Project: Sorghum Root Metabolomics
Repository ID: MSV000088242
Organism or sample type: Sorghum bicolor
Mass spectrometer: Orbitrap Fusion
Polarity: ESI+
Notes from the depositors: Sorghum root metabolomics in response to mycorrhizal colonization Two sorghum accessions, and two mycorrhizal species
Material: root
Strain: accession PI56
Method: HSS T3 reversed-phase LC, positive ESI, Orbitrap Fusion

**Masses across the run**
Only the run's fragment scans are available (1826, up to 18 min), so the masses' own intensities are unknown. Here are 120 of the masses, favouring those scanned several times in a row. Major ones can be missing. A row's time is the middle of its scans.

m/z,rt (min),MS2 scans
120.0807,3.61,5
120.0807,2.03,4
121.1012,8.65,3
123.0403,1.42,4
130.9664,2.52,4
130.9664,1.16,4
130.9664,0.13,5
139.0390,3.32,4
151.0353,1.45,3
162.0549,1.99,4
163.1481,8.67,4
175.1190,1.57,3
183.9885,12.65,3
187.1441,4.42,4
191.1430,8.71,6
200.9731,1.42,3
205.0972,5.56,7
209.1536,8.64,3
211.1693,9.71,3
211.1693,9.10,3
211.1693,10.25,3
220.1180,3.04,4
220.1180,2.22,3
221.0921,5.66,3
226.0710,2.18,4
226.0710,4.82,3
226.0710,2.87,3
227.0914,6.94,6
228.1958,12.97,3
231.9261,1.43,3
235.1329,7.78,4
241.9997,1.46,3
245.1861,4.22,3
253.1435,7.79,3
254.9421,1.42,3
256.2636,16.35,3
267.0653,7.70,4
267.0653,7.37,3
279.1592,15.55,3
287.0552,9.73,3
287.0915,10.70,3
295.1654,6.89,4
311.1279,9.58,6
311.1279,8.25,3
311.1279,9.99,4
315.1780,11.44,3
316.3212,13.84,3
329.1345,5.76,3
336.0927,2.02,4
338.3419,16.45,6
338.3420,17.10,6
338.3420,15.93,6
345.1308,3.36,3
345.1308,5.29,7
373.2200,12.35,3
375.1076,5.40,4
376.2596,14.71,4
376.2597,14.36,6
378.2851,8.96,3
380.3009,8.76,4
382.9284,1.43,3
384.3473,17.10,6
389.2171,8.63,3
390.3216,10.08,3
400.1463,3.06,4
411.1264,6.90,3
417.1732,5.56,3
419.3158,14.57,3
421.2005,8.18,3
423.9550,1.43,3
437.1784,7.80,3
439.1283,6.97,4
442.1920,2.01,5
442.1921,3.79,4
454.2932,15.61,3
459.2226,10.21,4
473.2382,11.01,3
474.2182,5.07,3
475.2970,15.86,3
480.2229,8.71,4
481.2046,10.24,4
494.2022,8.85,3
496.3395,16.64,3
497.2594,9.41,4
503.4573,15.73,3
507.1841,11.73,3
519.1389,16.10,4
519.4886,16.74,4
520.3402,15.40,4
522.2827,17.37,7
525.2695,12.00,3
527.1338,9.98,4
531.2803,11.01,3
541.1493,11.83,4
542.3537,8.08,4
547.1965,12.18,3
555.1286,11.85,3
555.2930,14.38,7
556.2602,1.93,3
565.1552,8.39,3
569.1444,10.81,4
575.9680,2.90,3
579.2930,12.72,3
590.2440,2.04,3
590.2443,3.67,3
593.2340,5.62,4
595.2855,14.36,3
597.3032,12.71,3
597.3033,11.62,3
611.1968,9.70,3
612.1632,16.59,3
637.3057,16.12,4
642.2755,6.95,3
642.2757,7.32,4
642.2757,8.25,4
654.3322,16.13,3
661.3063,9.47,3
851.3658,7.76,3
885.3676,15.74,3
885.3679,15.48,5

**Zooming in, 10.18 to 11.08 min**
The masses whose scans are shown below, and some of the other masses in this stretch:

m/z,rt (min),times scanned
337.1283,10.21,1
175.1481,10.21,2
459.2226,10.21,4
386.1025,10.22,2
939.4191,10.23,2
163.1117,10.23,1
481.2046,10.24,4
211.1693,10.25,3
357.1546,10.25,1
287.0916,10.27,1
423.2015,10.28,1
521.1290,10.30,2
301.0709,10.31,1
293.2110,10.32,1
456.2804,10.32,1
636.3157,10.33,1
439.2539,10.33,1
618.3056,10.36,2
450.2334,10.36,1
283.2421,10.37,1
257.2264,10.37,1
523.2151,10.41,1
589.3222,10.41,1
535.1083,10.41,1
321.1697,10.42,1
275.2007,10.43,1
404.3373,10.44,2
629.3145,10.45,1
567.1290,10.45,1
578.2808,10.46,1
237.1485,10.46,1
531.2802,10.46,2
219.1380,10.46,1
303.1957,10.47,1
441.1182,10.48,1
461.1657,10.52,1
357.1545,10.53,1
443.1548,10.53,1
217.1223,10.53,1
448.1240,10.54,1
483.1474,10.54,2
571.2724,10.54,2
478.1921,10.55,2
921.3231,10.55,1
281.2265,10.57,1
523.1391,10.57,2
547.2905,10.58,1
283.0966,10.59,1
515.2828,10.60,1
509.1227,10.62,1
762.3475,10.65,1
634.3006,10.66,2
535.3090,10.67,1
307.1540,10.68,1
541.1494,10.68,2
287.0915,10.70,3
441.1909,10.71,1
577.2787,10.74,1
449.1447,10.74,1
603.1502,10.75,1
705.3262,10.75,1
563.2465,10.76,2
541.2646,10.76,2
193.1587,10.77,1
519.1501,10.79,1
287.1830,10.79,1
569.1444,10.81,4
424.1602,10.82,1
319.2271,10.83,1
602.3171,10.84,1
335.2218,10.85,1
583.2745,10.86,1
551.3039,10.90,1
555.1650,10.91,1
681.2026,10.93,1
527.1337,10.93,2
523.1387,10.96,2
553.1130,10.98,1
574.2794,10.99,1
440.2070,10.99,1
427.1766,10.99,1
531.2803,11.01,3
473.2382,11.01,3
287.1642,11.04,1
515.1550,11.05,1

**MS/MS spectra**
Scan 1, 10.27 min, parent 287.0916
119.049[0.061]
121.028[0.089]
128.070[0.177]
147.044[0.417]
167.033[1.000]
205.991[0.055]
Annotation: Sakuranetin, COc1cc(O)c2c(c1)OC(c1ccc(O)cc1)CC2=O or a close isomer (C16H14O5, [M+H]+). (p = 0.93).
Structure candidates for C16H14O5 [M+H]+, most likely first: Sakuranetin, COc1cc(O)c2c(c1)OC(c1ccc(O)cc1)CC2=O 0.36; none of these 0.64
Annotated peaks: 119.049: C8H7O+; 121.028: C7H5O2+; 147.044: C9H7O2+; 167.033: C8H7O4+

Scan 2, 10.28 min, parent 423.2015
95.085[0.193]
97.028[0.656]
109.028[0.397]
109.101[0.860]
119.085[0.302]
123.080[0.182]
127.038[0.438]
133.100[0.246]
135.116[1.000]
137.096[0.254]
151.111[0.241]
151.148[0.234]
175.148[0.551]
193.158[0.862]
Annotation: The ion is C22H31O8+. (p = 0.99).
Annotated peaks: 95.085: C7H11+; 97.028: C5H5O2+; 109.028: C6H5O2+; 109.101: C8H13+; 119.085: C9H11+; 123.080: C8H11O+; 127.038: C6H7O3+; 133.100: C10H13+; 135.116: C10H15+; 137.096: C9H13O+; 151.111: C10H15O+; 151.148: C11H19+; 175.148: C13H19+; 193.158: C13H21O+

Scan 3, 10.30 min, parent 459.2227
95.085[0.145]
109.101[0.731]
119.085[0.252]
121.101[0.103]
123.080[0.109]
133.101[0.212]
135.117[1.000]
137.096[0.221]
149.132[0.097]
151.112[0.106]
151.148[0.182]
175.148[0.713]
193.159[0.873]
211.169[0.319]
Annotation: [M+H]+ of C22H34O10; a weak lead is CC1=CC(=O)CC(C)(C)C1CCC(C)OC1OC(COC(=O)CC(=O)O)C(O)C(O)C1O or something close to it. (p = 0.69). Class: Fatty Acyls.
Annotated peaks: 95.085: C7H11+; 109.101: C8H13+; 119.085: C9H11+; 121.101: C9H13+; 123.080: C8H11O+; 133.101: C10H13+; 135.117: C10H15+; 137.096: C9H13O+; 149.132: C11H17+; 151.112: C10H15O+; 151.148: C11H19+; 175.148: C13H19+; 193.159: C13H21O+; 211.169: C13H23O2+

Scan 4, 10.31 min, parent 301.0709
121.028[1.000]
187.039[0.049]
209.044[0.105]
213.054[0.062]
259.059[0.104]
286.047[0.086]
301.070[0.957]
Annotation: The ion is C16H13O6+. (p = 1.00).
Annotated peaks: 121.028: C7H5O2+; 187.039: C11H7O3+; 209.044: C10H9O5+ (C6H4O lost); 213.054: C13H9O3+ (C3H4O3 lost); 259.059: C14H11O5+ (C2H2O lost); 301.070: C16H13O6+ precursor

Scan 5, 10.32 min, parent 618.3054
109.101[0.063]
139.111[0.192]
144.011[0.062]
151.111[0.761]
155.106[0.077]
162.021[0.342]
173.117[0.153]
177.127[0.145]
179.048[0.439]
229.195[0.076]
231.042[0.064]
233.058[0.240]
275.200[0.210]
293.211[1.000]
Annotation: C28H48N3O10S+; most likely C28H47N3O10S as [M+H]+. No structure assigned. (p = 0.93).
Structure candidates for C28H47N3O10S [M+H]+, most likely first: CCCCCC(=O)C=CC(SCC(NC(=O)CCC(N)C(=O)O)C(=O)NCC(=O)O)C(O)CCCCCCCC(=O)O (in silico) 0.13; CCCCCC(=O)CC(SCC(NC(=O)CCC(N)C(=O)O)C(=O)NCC(=O)O)C1OC1CCCCCCCC(=O)O (in silico) 0.03; none of these 0.84
Annotated peaks: 109.101: C8H13+; 139.111: C9H15O+; 144.011: C5H6NO2S+; 151.111: C10H15O+; 155.106: C9H15O2+; 162.021: C5H8NO3S+; 173.117: C9H17O3+; 177.127: C12H17O+; 275.200: C18H27O2+; 293.211: C18H29O3+

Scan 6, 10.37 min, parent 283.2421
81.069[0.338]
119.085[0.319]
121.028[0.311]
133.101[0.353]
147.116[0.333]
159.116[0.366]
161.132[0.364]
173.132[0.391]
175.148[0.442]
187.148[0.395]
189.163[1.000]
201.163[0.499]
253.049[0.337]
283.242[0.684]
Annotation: The ion is C21H31+. (p = 0.95).
Structure candidates for C21H34O2 [M+H-2H2O]+, most likely first: C=CC1CCC2C3C(O)CC4CC(O)CCC4(C)C3CCC12C 0.09; C=CC1CCC2C3CCC4CC(O)CCC4(C)C3CC(O)C12C 0.09; none of these 0.82
Annotated peaks: 81.069: C6H9+; 119.085: C9H11+; 133.101: C10H13+; 147.116: C11H15+; 159.116: C12H15+; 161.132: C12H17+; 173.132: C13H17+; 175.148: C13H19+; 187.148: C14H19+ (C7H12 lost); 189.163: C14H21+ (C7H10 lost); 201.163: C15H21+ (C6H10 lost); 283.242: C21H31+ precursor

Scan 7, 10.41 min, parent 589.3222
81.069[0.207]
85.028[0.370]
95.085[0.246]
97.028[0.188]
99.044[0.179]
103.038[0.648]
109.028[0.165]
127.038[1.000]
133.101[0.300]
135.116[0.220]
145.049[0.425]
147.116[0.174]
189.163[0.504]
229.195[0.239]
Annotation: The ion is C29H49O12+. (p = 0.97).
Annotated peaks: 81.069: C6H9+; 85.028: C4H5O2+; 95.085: C7H11+; 97.028: C5H5O2+; 99.044: C5H7O2+; 103.038: C4H7O3+; 109.028: C6H5O2+; 127.038: C6H7O3+; 133.101: C10H13+; 135.116: C10H15+; 145.049: C6H9O4+; 147.116: C11H15+; 189.163: C14H21+; 229.195: C17H25+

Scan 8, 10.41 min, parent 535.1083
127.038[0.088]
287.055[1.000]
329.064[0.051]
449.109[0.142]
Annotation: C24H23O14+; most likely C24H22O14 as [M+H]+. No structure assigned. (p = 0.94).
Annotated peaks: 127.038: C6H7O3+; 287.055: C15H11O6+; 329.064: C17H13O7+

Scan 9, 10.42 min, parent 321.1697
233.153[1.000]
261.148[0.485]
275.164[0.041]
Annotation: The ion is C18H25O5+. (p = 0.99).
Annotated peaks: 233.153: C15H21O2+ (C3H4O3 lost); 261.148: C16H21O3+ (C2H4O2 lost); 275.164: C17H23O3+ (CH2O2 lost)

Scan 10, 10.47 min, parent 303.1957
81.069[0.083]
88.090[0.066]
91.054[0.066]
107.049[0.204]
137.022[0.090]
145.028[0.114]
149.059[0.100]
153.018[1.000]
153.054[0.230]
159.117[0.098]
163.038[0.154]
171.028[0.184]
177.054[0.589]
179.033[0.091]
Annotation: Small ions: 159.117 C12H15+, 153.054 C8H9O3+, 137.022 C7H5O3+, 107.049 C7H7O+, 91.054 C7H7+, 81.069 C6H9+.

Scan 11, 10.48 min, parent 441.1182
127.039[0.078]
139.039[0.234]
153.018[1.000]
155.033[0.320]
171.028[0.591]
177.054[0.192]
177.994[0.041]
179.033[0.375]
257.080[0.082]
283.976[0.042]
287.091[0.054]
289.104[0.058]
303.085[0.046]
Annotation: The ion is C23H21O9+. (p = 0.95).
Annotated peaks: 127.039: C6H7O3+; 139.039: C7H7O3+; 153.018: C7H5O4+; 155.033: C7H7O4+; 171.028: C7H7O5+; 177.054: C10H9O3+; 179.033: C9H7O4+; 257.080: C15H13O4+; 287.091: C16H15O5+; 303.085: C16H15O6+

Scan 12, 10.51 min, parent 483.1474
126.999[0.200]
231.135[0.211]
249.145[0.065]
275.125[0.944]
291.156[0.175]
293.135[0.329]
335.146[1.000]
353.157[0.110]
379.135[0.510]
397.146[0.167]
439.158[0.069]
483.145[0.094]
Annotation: C20H28NaO12+; most likely C20H28O12 as [M+Na]+. No structure assigned. (p = 0.98).
Annotated peaks: 126.999: C3H4NaO4+; 231.135: C13H20NaO2+; 249.145: C13H22NaO3+; 275.125: C14H20NaO4+; 291.156: C15H24NaO4+; 293.135: C14H22NaO5+; 335.146: C16H24NaO6+; 379.135: C17H24NaO8+; 397.146: C17H26NaO9+ (C3H2O3 lost); 483.145: C20H28NaO12+ precursor

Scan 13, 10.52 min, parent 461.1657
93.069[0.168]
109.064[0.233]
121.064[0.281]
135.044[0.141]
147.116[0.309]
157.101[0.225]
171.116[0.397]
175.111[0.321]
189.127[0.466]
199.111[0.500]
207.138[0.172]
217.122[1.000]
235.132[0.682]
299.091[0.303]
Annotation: Elutes with scan 12, and the two masses fit one molecule, C20H28O12, as [M+Na]+ there and [M+H]+ here. That would make the ion C20H29O12+.
Annotated peaks: 93.069: C7H9+; 109.064: C7H9O+; 121.064: C8H9O+; 135.044: C8H7O2+; 147.116: C11H15+; 157.101: C12H13+; 171.116: C13H15+; 175.111: C12H15O+; 189.127: C13H17O+; 199.111: C14H15O+; 207.138: C13H19O2+; 217.122: C14H17O2+; 235.132: C14H19O3+; 299.091: C17H15O5+

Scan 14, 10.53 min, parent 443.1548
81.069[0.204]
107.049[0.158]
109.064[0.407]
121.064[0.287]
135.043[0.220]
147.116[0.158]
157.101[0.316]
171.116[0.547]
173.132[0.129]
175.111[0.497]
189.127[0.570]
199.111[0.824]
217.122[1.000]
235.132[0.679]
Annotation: Formula only (level 4): C20H26O11, [M+H]+.
Annotated peaks: 81.069: C6H9+; 107.049: C7H7O+; 109.064: C7H9O+; 121.064: C8H9O+; 135.043: C8H7O2+; 147.116: C11H15+; 157.101: C12H13+; 171.116: C13H15+; 173.132: C13H17+; 175.111: C12H15O+; 189.127: C13H17O+; 199.111: C14H15O+; 217.122: C14H17O2+; 235.132: C14H19O3+

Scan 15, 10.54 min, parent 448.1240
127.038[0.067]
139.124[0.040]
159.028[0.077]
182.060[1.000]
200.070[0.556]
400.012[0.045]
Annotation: The ion is best explained as C21H22NO10+.
Annotated peaks: 127.038: C6H7O3+; 159.028: C6H7O5+; 182.060: C12H8NO+; 200.070: C12H10NO2+

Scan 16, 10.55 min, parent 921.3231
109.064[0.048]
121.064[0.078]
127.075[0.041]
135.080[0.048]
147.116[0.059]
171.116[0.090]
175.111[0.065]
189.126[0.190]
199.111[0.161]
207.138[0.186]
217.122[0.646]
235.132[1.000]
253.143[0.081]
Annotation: Ion formula probably C40H57O24+. This ion alone may not settle the call. (p = 0.69).
Annotated peaks: 109.064: C7H9O+; 121.064: C8H9O+; 127.075: C7H11O2+; 135.080: C9H11O+; 147.116: C11H15+; 171.116: C13H15+; 175.111: C12H15O+; 189.126: C13H17O+; 199.111: C14H15O+; 207.138: C13H19O2+; 217.122: C14H17O2+; 235.132: C14H19O3+; 253.143: C14H21O4+

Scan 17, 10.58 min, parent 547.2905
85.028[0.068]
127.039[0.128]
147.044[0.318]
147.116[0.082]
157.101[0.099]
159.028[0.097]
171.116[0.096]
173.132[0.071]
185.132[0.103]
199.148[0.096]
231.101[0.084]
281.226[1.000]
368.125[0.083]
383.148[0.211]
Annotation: Ion formula probably C30H43O9+. (p = 0.78).
Annotated peaks: 85.028: C4H5O2+; 127.039: C6H7O3+; 147.044: C9H7O2+; 147.116: C11H15+; 157.101: C12H13+; 159.028: C6H7O5+; 171.116: C13H15+; 173.132: C13H17+; 185.132: C14H17+; 199.148: C15H19+; 231.101: C14H15O3+; 281.226: C21H29+

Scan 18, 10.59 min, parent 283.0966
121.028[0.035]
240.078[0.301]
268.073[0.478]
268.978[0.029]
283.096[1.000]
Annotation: C17H15O4+; most likely C17H14O4 as [M+H]+. No structure assigned.

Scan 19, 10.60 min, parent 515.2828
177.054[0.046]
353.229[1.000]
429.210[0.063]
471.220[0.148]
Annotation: C24H44NaO10+; most likely C24H44O10 as [M+Na]+. No structure assigned.

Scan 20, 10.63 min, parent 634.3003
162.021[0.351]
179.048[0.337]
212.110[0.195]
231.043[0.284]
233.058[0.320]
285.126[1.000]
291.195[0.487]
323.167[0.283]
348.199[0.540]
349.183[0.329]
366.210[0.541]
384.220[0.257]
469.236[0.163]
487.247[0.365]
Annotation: Ion formula probably C28H48N3O11S+. (p = 0.73).
Annotated peaks: 162.021: C5H8NO3S+; 212.110: C11H18NOS+; 323.167: C18H27O3S+; 366.210: C16H32NO8+; 469.236: C19H37N2O11+; 487.247: C26H37N3O4S+•

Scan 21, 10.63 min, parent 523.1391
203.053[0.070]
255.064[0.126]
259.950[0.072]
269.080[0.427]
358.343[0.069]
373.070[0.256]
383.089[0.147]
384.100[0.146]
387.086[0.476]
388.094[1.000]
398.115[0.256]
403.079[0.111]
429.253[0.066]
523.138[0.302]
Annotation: Ion formula probably C31H23O8+. This ion alone may not settle the call.

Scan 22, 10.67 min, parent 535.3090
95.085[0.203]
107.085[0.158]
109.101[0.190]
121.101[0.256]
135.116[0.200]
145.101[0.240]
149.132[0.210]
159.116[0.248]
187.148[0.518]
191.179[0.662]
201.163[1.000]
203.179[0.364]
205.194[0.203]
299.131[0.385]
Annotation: Small ions: 159.116 C12H15+, 149.132 C11H17+, 145.101 C11H13+, 135.116 C10H15+, 121.101 C9H13+, 109.101 C8H13+, 107.085 C8H11+, 95.085 C7H11+.

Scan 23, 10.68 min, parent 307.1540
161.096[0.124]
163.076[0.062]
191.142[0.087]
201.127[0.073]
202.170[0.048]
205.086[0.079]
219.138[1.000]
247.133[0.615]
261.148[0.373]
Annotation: C17H23O5+; most likely C17H22O5 as [M+H]+. No structure assigned. (p = 0.85).
Annotated peaks: 161.096: C11H13O+; 191.142: C13H19O+; 201.127: C14H17O+; 205.086: C12H13O3+; 219.138: C14H19O2+ (C3H4O3 lost); 247.133: C15H19O3+ (C2H4O2 lost); 261.148: C16H21O3+ (CH2O2 lost)

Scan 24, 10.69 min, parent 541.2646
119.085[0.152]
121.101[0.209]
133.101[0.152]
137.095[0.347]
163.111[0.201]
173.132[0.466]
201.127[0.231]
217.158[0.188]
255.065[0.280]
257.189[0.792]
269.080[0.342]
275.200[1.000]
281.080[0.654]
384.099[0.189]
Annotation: Ion formula probably C27H41O11+. (p = 0.81).
Annotated peaks: 119.085: C9H11+; 121.101: C9H13+; 133.101: C10H13+; 137.095: C9H13O+; 163.111: C11H15O+; 173.132: C13H17+; 201.127: C14H17O+; 217.158: C15H21O+; 255.065: C15H11O4+; 257.189: C18H25O+; 269.080: C16H13O4+; 275.200: C18H27O2+; 281.080: C17H13O4+

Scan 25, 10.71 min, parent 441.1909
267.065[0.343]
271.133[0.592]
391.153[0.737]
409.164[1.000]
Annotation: C25H29O7+; most likely C25H28O7 as [M+H]+. No structure assigned.

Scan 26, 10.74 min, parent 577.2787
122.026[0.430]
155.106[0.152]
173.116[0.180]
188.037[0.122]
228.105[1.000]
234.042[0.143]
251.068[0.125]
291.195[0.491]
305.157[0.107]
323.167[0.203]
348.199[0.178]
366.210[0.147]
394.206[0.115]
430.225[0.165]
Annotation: Small ions: 173.116 C9H17O3+, 155.106 C9H15O2+.

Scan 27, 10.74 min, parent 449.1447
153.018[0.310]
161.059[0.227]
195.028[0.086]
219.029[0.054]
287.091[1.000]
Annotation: [M+H]+ of C22H24O10; probably Isosakuranin, COc1ccc(C2CC(=O)c3c(O)cc(OC4OC(CO)C(O)C(O)C4O)cc3O2)cc1 or a near isomer. (p = 0.90).
Structure candidates for C22H24O10 [M+H]+, most likely first: Isosakuranin, COc1ccc(C2CC(=O)c3c(O)cc(OC4OC(CO)C(O)C(O)C4O)cc3O2)cc1 0.10; none of these 0.90
Annotated peaks: 153.018: C7H5O4+; 161.059: C10H9O2+; 195.028: C9H7O5+; 219.029: C11H7O5+; 287.091: C16H15O5+

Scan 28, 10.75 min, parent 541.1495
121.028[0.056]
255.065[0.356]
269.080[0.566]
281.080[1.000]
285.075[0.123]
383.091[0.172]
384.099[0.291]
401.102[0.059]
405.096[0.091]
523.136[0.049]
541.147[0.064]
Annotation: Ion formula probably C31H25O9+. This scan alone may not settle the call. (p = 0.74).
Annotated peaks: 121.028: C7H5O2+; 255.065: C15H11O4+; 269.080: C16H13O4+; 281.080: C17H13O4+; 285.075: C16H13O5+; 523.136: C31H23O8+ (H2O lost); 541.147: C31H25O9+ precursor

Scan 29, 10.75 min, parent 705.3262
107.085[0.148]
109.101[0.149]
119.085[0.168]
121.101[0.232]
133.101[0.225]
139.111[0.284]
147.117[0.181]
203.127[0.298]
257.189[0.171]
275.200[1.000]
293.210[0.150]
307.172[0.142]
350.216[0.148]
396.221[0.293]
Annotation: Small ions: 147.117 C11H15+, 139.111 C9H15O+, 133.101 C10H13+, 121.101 C9H13+, 119.085 C9H11+, 109.101 C8H13+, 107.085 C8H11+.

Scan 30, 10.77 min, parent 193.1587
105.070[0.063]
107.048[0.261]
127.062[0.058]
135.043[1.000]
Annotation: Ion formula probably C13H21O+. Possibly formed in the source. Some main peaks are unassigned, so the spectrum may be mixed.

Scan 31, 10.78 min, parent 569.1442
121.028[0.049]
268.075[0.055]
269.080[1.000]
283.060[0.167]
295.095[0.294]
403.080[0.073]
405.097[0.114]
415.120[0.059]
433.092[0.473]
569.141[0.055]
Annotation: Ion formula probably C32H25O10+. (p = 0.62).
Annotated peaks: 121.028: C7H5O2+; 269.080: C16H13O4+; 283.060: C16H11O5+; 295.095: C18H15O4+; 403.080: C23H15O7+; 569.141: C32H25O10+ precursor

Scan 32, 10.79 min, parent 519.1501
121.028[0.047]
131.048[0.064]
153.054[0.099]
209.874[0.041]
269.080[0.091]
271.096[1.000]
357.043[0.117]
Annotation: [M+H]+ of C25H26O12; a weak lead is 6'-Malonyl-3-Glu Medicarpin (NMR), COc1ccc2c(c1)OC1c3ccc(OC4OC(COC(=O)CC(=O)O)C(O)C(O)C4O)cc3OCC21 or something close to it. (p = 0.52). Class: Isoflavonoids.
Annotated peaks: 121.028: C7H5O2+; 131.048: C9H7O+; 153.054: C8H9O3+; 269.080: C16H13O4+; 271.096: C16H15O4+; 357.043: C14H13O11+

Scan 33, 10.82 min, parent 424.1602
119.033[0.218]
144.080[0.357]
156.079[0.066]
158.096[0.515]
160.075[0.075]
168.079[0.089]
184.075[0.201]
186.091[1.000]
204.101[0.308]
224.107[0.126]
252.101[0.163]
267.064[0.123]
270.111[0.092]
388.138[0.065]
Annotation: C20H26NO9+; most likely C20H25NO9 as [M+H]+. No structure assigned. (p = 0.83).
Annotated peaks: 119.033: C4H7O4+; 144.080: C10H10N+; 156.079: C11H10N+; 158.096: C11H12N+; 160.075: C10H10NO+; 168.079: C12H10N+; 184.075: C12H10NO+; 186.091: C12H12NO+; 204.101: C12H14NO2+; 224.107: C15H14NO+; 270.111: C16H16NO3+; 388.138: C20H22NO7+ (2 H2O lost)

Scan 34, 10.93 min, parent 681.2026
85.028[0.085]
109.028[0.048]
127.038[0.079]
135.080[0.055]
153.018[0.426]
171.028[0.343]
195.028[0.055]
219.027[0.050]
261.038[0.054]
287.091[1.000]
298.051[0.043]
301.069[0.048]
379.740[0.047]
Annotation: C31H37O17+; most likely C31H36O17 as [M+H]+. No structure assigned. (p = 0.97).
Annotated peaks: 85.028: C4H5O2+; 109.028: C6H5O2+; 127.038: C6H7O3+; 135.080: C9H11O+; 153.018: C7H5O4+; 171.028: C7H7O5+; 195.028: C9H7O5+; 219.027: C11H7O5+; 261.038: C13H9O6+; 287.091: C16H15O5+; 301.069: C16H13O6+

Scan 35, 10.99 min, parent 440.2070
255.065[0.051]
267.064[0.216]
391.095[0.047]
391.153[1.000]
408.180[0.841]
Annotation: Ion formula probably C25H30NO6+. (p = 0.82).
Annotated peaks: 267.064: C16H11O4+; 391.153: C24H23O5+; 408.180: C24H26NO5+ (CH4O lost)

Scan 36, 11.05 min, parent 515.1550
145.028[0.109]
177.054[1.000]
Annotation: The ion is C26H27O11+. (p = 0.94).
Annotated peaks: 145.028: C9H5O2+; 177.054: C10H9O3+

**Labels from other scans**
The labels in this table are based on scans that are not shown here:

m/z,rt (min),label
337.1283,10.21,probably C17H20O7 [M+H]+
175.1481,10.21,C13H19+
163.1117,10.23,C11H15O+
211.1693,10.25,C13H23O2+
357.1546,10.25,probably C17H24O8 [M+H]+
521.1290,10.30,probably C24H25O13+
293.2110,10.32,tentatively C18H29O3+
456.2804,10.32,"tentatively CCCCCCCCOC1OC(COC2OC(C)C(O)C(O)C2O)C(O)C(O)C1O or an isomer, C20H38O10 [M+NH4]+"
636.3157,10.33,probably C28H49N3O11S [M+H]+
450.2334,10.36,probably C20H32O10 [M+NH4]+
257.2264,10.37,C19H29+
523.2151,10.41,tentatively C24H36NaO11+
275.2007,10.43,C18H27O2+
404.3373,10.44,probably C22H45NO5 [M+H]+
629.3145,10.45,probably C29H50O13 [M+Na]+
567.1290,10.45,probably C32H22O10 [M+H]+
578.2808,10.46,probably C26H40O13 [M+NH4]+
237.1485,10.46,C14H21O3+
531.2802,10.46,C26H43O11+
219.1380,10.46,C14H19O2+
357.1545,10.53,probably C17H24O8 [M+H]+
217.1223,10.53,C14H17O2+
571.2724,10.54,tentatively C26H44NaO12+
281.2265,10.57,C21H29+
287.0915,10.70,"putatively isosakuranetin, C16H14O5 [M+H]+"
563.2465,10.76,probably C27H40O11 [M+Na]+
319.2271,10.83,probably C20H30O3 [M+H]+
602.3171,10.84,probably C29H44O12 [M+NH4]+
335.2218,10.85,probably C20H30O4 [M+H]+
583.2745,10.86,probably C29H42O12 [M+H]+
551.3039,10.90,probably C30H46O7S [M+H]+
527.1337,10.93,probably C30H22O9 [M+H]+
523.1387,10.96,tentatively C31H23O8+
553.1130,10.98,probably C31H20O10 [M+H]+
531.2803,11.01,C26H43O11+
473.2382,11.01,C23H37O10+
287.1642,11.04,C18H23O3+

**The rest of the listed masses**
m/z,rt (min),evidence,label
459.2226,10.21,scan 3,"tentatively CC1=CC(=O)CC(C)(C)C1CCC(C)OC1OC(COC(=O)CC(=O)O)C(O)C(O)C1O or an isomer, C22H34O10 [M+H]+"
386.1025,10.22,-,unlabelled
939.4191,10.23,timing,probably [2M+Na]+ of the molecule that gives 459.2226 (C22H34O10)
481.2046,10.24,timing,probably [M+Na]+ of the molecule that gives 459.2226 (C22H34O10)
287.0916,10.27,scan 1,"Sakuranetin or an isomer, C16H14O5 [M+H]+"
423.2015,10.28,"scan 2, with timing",probably [M+H-2H2O]+ of the molecule that gives 459.2226 (C22H34O10)
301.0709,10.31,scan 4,C16H13O6+
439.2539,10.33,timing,probably [M+H]+ of the molecule that gives 456.2804 (C20H38O10)
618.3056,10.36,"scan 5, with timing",probably [M+H-H2O]+ of the molecule that gives 636.3157 (C28H49N3O11S)
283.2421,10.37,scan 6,C21H31+
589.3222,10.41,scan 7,C29H49O12+
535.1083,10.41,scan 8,probably C24H22O14 [M+H]+
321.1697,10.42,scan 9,C18H25O5+
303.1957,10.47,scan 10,unlabelled
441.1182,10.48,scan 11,C23H21O9+
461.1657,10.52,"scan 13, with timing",probably [M+H]+ of the molecule that gives 483.1474 (C20H28O12)
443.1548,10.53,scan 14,probably C20H26O11 [M+H]+
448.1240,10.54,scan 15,C21H22NO10+
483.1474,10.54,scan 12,probably C20H28O12 [M+Na]+
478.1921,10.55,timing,probably [M+NH4]+ of the molecule that gives 483.1474 (C20H28O12)
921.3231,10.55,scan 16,tentatively C40H57O24+
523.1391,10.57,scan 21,tentatively C31H23O8+
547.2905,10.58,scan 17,tentatively C30H43O9+
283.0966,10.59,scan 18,probably C17H14O4 [M+H]+
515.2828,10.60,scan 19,probably C24H44O10 [M+Na]+
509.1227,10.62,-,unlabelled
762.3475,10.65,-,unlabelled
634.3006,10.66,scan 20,tentatively C28H48N3O11S+
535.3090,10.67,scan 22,unlabelled
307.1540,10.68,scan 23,probably C17H22O5 [M+H]+
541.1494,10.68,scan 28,tentatively C31H25O9+
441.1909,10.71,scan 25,probably C25H28O7 [M+H]+
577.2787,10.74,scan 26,unlabelled
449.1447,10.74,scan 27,"likely Isosakuranin or an isomer, C22H24O10 [M+H]+"
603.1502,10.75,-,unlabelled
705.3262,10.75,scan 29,unlabelled
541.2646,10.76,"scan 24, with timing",probably [M+H]+ of the molecule that gives 563.2465 (C27H40O11)
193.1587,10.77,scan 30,tentatively C13H21O+ (the spectrum may be mixed)
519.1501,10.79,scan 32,"tentatively 6'-Malonyl-3-Glu Medicarpin (NMR) or an isomer, C25H26O12 [M+H]+"
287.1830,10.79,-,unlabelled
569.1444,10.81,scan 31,tentatively C32H25O10+
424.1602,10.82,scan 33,probably C20H25NO9 [M+H]+
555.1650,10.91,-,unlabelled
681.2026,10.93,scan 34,probably C31H36O17 [M+H]+
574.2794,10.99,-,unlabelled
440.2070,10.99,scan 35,tentatively C25H30NO6+
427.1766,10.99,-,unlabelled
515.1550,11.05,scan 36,C26H27O11+

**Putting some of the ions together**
- At 10.21 min, 4 masses probably come from one molecule, tentatively CC1=CC(=O)CC(C)(C)C1CCC(C)OC1OC(COC(=O)CC(=O)O)C(O)C(O)C1O or an isomer (C22H34O10): 459.2226 [M+H]+, 481.2046 [M+Na]+, 423.2015 [M+H-2H2O]+ and 939.4191 [2M+Na]+.
- At 10.32 min, 2 masses probably come from one molecule, tentatively CCCCCCCCOC1OC(COC2OC(C)C(O)C(O)C2O)C(O)C(O)C1O or an isomer (C20H38O10): 456.2804 [M+NH4]+ and 439.2539 [M+H]+.
- At 10.33 min, 2 masses probably come from one molecule, C28H49N3O11S: 636.3157 [M+H]+ and 618.3056 [M+H-H2O]+.
- At 10.54 min, 3 masses probably come from one molecule, C20H28O12: 483.1474 [M+Na]+, 461.1657 [M+H]+ and 478.1921 [M+NH4]+.
- At 10.76 min, 2 masses probably come from one molecule, C27H40O11: 563.2465 [M+Na]+ and 541.2646 [M+H]+.